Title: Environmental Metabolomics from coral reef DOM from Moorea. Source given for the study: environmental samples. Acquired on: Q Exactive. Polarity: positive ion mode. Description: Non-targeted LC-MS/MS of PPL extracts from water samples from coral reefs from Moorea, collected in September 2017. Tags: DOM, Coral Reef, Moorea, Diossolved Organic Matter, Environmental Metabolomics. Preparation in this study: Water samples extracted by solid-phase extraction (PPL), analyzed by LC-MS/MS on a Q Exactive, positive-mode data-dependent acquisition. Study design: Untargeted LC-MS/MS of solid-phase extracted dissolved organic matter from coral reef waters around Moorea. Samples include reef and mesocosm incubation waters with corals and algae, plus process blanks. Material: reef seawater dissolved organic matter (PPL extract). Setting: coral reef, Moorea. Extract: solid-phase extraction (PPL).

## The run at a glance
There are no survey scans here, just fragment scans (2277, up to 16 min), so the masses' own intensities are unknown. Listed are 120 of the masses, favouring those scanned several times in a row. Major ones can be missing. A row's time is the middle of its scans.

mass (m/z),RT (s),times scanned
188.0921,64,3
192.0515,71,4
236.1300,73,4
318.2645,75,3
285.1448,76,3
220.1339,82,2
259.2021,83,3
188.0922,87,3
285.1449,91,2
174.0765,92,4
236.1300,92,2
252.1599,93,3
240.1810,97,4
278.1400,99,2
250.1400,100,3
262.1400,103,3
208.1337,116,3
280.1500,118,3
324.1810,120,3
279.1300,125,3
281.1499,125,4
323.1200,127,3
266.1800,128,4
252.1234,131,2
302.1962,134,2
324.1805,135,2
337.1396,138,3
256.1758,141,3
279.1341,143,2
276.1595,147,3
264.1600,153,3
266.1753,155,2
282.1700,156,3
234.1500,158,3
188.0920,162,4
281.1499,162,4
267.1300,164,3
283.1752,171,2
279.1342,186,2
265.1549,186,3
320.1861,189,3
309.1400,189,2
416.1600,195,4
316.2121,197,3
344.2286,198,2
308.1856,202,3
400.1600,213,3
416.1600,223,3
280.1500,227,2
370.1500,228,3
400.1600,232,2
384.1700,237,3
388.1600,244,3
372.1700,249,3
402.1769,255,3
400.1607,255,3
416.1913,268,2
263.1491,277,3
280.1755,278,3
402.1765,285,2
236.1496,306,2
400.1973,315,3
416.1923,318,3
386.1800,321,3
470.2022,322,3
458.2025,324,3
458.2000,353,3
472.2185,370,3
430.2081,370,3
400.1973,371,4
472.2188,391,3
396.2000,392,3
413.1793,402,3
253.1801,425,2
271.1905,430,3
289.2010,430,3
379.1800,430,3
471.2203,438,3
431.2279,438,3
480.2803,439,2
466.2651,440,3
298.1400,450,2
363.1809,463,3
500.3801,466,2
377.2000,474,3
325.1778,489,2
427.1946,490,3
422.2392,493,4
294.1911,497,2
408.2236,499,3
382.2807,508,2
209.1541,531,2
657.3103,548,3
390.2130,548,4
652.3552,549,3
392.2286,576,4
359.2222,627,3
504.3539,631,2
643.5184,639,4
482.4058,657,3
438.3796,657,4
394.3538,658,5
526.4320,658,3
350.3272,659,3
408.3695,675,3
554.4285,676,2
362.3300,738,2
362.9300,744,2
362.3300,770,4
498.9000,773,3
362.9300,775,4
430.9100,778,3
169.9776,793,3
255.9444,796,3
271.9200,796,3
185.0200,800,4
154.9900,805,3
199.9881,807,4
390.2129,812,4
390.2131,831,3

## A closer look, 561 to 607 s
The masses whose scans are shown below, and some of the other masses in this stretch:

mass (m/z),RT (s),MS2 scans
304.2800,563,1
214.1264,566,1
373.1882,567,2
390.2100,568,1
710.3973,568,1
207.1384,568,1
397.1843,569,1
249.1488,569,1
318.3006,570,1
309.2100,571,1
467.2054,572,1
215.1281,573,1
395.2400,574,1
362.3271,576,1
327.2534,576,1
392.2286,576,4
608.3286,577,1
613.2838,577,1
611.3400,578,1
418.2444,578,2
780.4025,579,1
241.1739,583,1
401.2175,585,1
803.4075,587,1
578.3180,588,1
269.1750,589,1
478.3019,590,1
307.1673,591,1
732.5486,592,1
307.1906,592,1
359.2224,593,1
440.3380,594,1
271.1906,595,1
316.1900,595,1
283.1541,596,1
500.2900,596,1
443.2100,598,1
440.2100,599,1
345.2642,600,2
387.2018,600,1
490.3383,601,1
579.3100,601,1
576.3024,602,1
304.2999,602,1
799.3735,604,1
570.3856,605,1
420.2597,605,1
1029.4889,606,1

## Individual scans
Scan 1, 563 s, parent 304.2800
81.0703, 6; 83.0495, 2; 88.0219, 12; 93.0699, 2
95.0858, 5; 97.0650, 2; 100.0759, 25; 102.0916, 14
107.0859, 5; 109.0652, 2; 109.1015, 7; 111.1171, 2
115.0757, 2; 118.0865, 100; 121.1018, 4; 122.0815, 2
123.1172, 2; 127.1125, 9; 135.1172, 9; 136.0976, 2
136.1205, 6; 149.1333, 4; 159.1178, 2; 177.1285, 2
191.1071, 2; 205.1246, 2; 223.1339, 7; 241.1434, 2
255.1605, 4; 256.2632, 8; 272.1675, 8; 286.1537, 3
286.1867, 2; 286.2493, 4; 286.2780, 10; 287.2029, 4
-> Fragments with one fitting formula: 102.0916 C5H12NO+, 100.0759 C5H10NO+, 95.0858 C7H11+, 81.0703 C6H9+. No formula scored well. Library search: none.

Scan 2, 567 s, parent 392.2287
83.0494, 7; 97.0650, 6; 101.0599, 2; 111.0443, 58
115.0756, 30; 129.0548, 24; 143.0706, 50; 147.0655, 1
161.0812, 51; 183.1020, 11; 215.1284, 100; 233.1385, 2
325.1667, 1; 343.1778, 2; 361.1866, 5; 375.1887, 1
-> Likely formula C18H30O8 ([M+NH4]+, ion C18H34NO8+). Estimated probability 1.00.
Possible structures for C18H30O8 [M+NH4]+ (probability):
- 0.27 COC(=O)CCCCC(=O)OCCCCOC(=O)CCCCC(=O)OC
- 0.73 something else

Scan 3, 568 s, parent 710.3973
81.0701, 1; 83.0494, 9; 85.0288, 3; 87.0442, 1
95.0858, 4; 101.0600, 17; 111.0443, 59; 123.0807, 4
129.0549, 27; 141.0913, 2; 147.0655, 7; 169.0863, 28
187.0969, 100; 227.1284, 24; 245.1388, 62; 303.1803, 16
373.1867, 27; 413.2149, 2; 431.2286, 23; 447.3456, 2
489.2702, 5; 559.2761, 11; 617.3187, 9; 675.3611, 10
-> Fragments with one fitting formula: 147.0655 C6H11O4+, 129.0549 C6H9O3+, 111.0443 C6H7O2+, 101.0600 C5H9O2+, 83.0494 C5H7O+. Tentative formulas, best first: C33H60NO15+ 0.80. The first would be C33H56O15 as [M+NH4]+. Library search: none.

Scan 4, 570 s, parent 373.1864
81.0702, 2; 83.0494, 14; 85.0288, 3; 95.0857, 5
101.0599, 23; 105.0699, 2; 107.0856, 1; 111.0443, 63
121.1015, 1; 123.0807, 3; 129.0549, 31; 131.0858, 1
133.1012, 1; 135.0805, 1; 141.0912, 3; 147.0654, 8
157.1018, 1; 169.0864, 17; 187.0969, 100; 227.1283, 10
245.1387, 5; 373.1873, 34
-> Composition C18H29O8+; not identified further. Estimated probability 0.96.

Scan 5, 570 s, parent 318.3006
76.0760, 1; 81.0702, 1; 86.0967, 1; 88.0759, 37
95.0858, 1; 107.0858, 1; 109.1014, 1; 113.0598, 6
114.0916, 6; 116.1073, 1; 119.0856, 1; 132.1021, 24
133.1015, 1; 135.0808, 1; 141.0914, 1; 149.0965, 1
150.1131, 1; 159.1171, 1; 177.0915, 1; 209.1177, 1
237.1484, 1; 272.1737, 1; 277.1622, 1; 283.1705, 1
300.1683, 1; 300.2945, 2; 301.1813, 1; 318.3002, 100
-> Likely formula C18H39NO3 ([M+H]+, ion C18H40NO3+). Estimated probability 0.94. Class: Organooxygen compounds.

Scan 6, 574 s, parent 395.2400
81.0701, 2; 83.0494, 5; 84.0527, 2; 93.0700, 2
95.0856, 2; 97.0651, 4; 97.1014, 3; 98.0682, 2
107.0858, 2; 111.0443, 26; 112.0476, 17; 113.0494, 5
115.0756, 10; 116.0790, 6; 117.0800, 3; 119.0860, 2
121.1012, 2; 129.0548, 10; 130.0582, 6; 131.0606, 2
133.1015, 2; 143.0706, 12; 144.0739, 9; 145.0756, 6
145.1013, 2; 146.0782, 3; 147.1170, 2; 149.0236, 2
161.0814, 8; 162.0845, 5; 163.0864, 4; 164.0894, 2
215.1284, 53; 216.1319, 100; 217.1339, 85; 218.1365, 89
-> Fragments with one fitting formula: 161.0814 C7H13O4+, 143.0706 C7H11O3+, 129.0548 C6H9O3+, 115.0756 C6H11O2+, 111.0443 C6H7O2+. No formula scored well. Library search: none.

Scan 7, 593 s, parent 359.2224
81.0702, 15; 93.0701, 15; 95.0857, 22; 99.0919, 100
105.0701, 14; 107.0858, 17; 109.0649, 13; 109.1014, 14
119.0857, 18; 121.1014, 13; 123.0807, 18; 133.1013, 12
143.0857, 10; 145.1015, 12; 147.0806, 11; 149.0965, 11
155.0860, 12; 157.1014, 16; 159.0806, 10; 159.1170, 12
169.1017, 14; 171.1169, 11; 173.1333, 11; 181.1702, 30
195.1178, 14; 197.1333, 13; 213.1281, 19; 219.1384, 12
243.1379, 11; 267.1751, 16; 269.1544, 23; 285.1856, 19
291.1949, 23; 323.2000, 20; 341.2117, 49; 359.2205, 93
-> Neutral losses: H2O to 341.2117. Composition C22H31O4+; not identified further. Estimated probability 1.00.
Possible structures for C22H30O4 [M+H]+ (probability):
- 0.45 Canrenoic acid, CC12CCC(=O)C=C1C=CC1C2CCC2(C)C1CCC2(O)CCC(=O)O
- 0.05 15-ketoiloprost, CC#CCC(C)C(=O)C=CC1C(O)CC2CC(=CCCCC(=O)O)CC21
- 0.05 13-epi-13-J4-NeuroP, CCC1C(=O)C=CC1C=CC(O)CC=CCC=CCC=CCCC(=O)O
- 0.03 13-epi-13-A4-NeuroP, CCC1C=CC(=O)C1C=CC(O)CC=CCC=CCC=CCCC(=O)O
- 0.42 something else

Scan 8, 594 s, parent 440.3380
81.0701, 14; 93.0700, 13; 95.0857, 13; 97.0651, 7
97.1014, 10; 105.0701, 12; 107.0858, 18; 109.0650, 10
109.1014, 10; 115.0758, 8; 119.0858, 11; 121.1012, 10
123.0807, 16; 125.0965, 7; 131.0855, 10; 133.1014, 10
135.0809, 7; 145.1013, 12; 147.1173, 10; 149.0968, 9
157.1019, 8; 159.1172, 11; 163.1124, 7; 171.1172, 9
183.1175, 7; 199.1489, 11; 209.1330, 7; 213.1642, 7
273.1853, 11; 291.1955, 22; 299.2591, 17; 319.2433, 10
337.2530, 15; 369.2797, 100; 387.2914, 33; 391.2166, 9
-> [M+NH4]+ of C25H42O5; probably Cholic Acid, Methyl Ester, COC(=O)CCC(C)C1CCC2C3C(O)CC4CC(O)CCC4(C)C3CC(O)C12C or a near isomer. Estimated probability 0.87. Class: Steroids and steroid derivatives.
Possible structures for C25H42O5 [M+NH4]+ (probability):
- 0.26 Cholic Acid, Methyl Ester, COC(=O)CCC(C)C1CCC2C3C(O)CC4CC(O)CCC4(C)C3CC(O)C12C
- 0.06 CC(CC(C)C1CCC2C3C(O)CC4CC(O)CCC4(C)C3CC(O)C12C)C(=O)O
- 0.03 COC(=O)CCC(C)C1CC(O)C2C3C(O)CC4CC(O)CCC4(C)C3CCC12C
- 0.65 something else

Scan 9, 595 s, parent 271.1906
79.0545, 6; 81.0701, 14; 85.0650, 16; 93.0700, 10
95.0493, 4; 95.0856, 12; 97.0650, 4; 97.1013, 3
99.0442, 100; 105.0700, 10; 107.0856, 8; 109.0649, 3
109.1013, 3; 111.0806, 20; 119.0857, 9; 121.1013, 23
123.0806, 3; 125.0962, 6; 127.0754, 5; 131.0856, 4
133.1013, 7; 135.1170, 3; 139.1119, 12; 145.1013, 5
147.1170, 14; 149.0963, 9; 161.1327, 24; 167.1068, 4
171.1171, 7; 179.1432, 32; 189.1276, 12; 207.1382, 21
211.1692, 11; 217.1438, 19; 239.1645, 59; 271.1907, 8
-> Neutral losses: CH4O to 239.1645, C2H4O2 to 211.1692. Likely formula C15H26O4 ([M+H]+, ion C15H27O4+). Estimated probability 0.88.

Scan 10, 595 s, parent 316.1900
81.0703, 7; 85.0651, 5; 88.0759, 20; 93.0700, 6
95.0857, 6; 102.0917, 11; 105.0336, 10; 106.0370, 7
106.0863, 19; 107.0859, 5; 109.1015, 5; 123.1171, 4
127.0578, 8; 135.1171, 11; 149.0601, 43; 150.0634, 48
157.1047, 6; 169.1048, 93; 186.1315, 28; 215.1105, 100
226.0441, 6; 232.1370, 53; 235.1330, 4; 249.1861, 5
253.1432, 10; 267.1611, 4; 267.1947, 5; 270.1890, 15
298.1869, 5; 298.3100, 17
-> Fragments with one fitting formula: 135.1171 C10H15+, 106.0863 C4H12NO2+, 102.0917 C5H12NO+, 88.0759 C4H10NO+, 81.0703 C6H9+. No formula scored well. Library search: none.

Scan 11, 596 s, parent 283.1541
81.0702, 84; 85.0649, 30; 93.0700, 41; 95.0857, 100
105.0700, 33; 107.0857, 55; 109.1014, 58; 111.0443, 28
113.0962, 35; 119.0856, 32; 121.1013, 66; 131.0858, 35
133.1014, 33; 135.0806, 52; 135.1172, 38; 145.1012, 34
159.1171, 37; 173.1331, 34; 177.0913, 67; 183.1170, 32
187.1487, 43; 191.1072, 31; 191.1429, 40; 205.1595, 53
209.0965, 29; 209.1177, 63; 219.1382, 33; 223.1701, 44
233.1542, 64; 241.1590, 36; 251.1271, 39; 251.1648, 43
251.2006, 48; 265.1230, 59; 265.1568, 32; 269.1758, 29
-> Neutral losses: CH4O to 251.1271, CH2O2 + H2O to 219.1382, C6H10O5 to 121.1013. Ion formula probably C15H23O5+. Estimated probability 0.68.

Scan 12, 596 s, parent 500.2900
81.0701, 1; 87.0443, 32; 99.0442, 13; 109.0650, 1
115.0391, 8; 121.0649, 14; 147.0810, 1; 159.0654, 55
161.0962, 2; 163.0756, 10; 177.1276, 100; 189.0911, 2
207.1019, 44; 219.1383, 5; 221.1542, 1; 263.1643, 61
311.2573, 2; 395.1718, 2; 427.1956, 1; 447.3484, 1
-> Fragments with one fitting formula: 159.0654 C7H11O4+, 121.0649 C8H9O+, 115.0391 C5H7O3+, 99.0442 C5H7O2+, 87.0443 C4H7O2+. Tentative formulas, best first: C22H46NO9S+ 0.24. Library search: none.

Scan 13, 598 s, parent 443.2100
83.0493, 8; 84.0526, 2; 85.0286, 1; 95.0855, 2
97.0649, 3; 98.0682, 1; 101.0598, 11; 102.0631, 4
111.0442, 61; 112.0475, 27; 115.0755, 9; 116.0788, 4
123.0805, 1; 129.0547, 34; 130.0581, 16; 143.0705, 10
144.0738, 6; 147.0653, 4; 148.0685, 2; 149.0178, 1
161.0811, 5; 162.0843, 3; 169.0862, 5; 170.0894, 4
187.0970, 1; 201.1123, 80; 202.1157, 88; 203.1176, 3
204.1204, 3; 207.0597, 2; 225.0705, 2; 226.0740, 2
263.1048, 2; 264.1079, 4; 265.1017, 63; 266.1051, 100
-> Fragments with one fitting formula: 143.0705 C7H11O3+, 129.0547 C6H9O3+, 115.0755 C6H11O2+, 111.0442 C6H7O2+, 101.0598 C5H9O2+. Tentative formulas, best first: C23H28FN4O4+ 0.09. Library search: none.

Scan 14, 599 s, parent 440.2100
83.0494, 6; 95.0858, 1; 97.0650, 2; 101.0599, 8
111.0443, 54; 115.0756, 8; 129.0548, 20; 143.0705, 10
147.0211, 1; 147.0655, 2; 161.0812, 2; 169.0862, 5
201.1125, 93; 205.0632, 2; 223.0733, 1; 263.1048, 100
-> Fragments with one fitting formula: 143.0705 C7H11O3+, 129.0548 C6H9O3+, 115.0756 C6H11O2+, 111.0443 C6H7O2+, 101.0599 C5H9O2+. No formula scored well. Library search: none.

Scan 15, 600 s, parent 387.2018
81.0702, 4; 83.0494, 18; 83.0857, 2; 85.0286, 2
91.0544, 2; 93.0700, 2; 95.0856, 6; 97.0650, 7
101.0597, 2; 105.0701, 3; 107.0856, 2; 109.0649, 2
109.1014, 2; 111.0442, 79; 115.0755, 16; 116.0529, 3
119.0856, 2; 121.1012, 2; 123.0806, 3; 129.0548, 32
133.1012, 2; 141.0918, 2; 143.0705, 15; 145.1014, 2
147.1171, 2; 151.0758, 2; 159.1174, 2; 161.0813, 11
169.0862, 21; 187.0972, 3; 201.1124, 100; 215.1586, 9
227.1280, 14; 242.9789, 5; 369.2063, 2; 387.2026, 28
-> Ion formula probably C19H31O8+. Estimated probability 0.85.

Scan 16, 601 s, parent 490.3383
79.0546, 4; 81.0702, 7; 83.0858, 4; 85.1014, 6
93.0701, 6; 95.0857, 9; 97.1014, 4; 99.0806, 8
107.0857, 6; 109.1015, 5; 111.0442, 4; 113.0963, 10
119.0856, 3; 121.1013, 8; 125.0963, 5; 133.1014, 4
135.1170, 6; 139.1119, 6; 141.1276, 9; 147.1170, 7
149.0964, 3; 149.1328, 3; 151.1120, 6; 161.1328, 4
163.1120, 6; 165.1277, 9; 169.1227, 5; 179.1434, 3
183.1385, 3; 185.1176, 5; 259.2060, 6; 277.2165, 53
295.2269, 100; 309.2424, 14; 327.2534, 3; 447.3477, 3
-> Fragments with one fitting formula: 165.1277 C11H17O+, 141.1276 C9H17O+, 113.0963 C7H13O+, 99.0806 C6H11O+, 95.0857 C7H11+. Tentative formulas, best first: C25H48NO8+ 0.70. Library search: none.

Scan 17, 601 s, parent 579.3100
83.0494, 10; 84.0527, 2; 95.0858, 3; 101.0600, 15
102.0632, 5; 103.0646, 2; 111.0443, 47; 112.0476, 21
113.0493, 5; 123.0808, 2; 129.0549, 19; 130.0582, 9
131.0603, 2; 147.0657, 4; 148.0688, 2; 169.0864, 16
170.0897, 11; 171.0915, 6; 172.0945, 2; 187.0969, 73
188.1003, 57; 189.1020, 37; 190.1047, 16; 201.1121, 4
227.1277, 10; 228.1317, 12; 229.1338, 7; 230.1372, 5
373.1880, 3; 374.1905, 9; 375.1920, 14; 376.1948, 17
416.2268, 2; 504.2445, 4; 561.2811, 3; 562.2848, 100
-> Neutral losses: NH3 to 562.2848. Fragments with one fitting formula: 171.0915 C11H11N2+, 129.0549 C6H9O3+, 111.0443 C6H7O2+, 101.0600 C5H9O2+, 83.0494 C5H7O+. No formula scored well. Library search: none.

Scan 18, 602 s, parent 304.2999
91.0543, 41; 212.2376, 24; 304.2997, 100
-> Benzododecinium, CCCCCCCCCCCC[N+](C)(C)Cc1ccccc1 or a close isomer (C21H38N, [M]+). Estimated probability 0.97. Class: Benzene and substituted derivatives.

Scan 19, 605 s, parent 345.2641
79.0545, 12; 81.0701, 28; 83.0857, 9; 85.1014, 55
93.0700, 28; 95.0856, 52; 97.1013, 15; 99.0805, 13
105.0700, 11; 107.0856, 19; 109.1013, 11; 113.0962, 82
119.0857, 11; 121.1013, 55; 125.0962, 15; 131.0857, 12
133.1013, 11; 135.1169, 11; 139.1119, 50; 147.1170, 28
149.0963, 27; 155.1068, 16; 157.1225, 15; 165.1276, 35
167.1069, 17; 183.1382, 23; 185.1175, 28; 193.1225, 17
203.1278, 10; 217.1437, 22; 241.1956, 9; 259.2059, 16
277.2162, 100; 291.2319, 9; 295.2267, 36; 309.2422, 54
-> Neutral losses: 2 H2O to 309.2422. A weak lead: FA 18:1;O3 methyl ester, C19H36O5, [M+H]+. Estimated probability 0.54.

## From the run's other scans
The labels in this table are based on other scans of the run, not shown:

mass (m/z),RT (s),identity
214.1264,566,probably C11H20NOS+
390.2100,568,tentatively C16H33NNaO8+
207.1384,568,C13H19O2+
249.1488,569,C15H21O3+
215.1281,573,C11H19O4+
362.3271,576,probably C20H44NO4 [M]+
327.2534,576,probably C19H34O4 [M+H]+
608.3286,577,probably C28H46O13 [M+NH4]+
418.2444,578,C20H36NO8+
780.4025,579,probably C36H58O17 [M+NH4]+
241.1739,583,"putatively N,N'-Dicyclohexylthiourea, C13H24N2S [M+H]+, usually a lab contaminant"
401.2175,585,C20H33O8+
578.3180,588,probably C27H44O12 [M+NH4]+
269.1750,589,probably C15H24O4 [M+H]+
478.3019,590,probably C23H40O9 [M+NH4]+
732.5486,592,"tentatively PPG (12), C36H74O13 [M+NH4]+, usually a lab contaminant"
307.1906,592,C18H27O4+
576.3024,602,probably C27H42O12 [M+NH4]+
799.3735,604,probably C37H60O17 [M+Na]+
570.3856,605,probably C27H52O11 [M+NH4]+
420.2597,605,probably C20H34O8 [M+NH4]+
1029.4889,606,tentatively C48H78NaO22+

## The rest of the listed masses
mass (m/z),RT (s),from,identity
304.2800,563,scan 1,unknown
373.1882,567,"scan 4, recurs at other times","C18H29O8+ (perhaps background, or a peak's tail)"
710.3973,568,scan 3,unknown
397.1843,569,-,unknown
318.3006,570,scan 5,probably C18H39NO3 [M+H]+
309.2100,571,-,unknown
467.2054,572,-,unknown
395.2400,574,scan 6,unknown
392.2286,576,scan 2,probably C18H30O8 [M+NH4]+
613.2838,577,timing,probably [M+Na]+ of the molecule that gives 608.3286 (C28H46O13)
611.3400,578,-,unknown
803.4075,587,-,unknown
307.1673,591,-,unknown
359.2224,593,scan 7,C22H31O4+
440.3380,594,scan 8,"likely Cholic Acid, Methyl Ester or an isomer, C25H42O5 [M+NH4]+"
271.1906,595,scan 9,probably C15H26O4 [M+H]+
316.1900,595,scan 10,unknown
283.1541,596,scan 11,tentatively C15H23O5+
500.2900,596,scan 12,unknown
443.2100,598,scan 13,unknown
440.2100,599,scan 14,unknown
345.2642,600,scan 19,"tentatively FA 18:1;O3 methyl ester, C19H36O5 [M+H]+"
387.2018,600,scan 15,tentatively C19H31O8+
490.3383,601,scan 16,unknown
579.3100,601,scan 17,unknown
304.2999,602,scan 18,"Benzododecinium or an isomer, C21H38N [M]+, usually a lab contaminant"

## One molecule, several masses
- At 577 s, 2 masses probably come from one molecule, C28H46O13: 608.3286 [M+NH4]+ and 613.2838 [M+Na]+.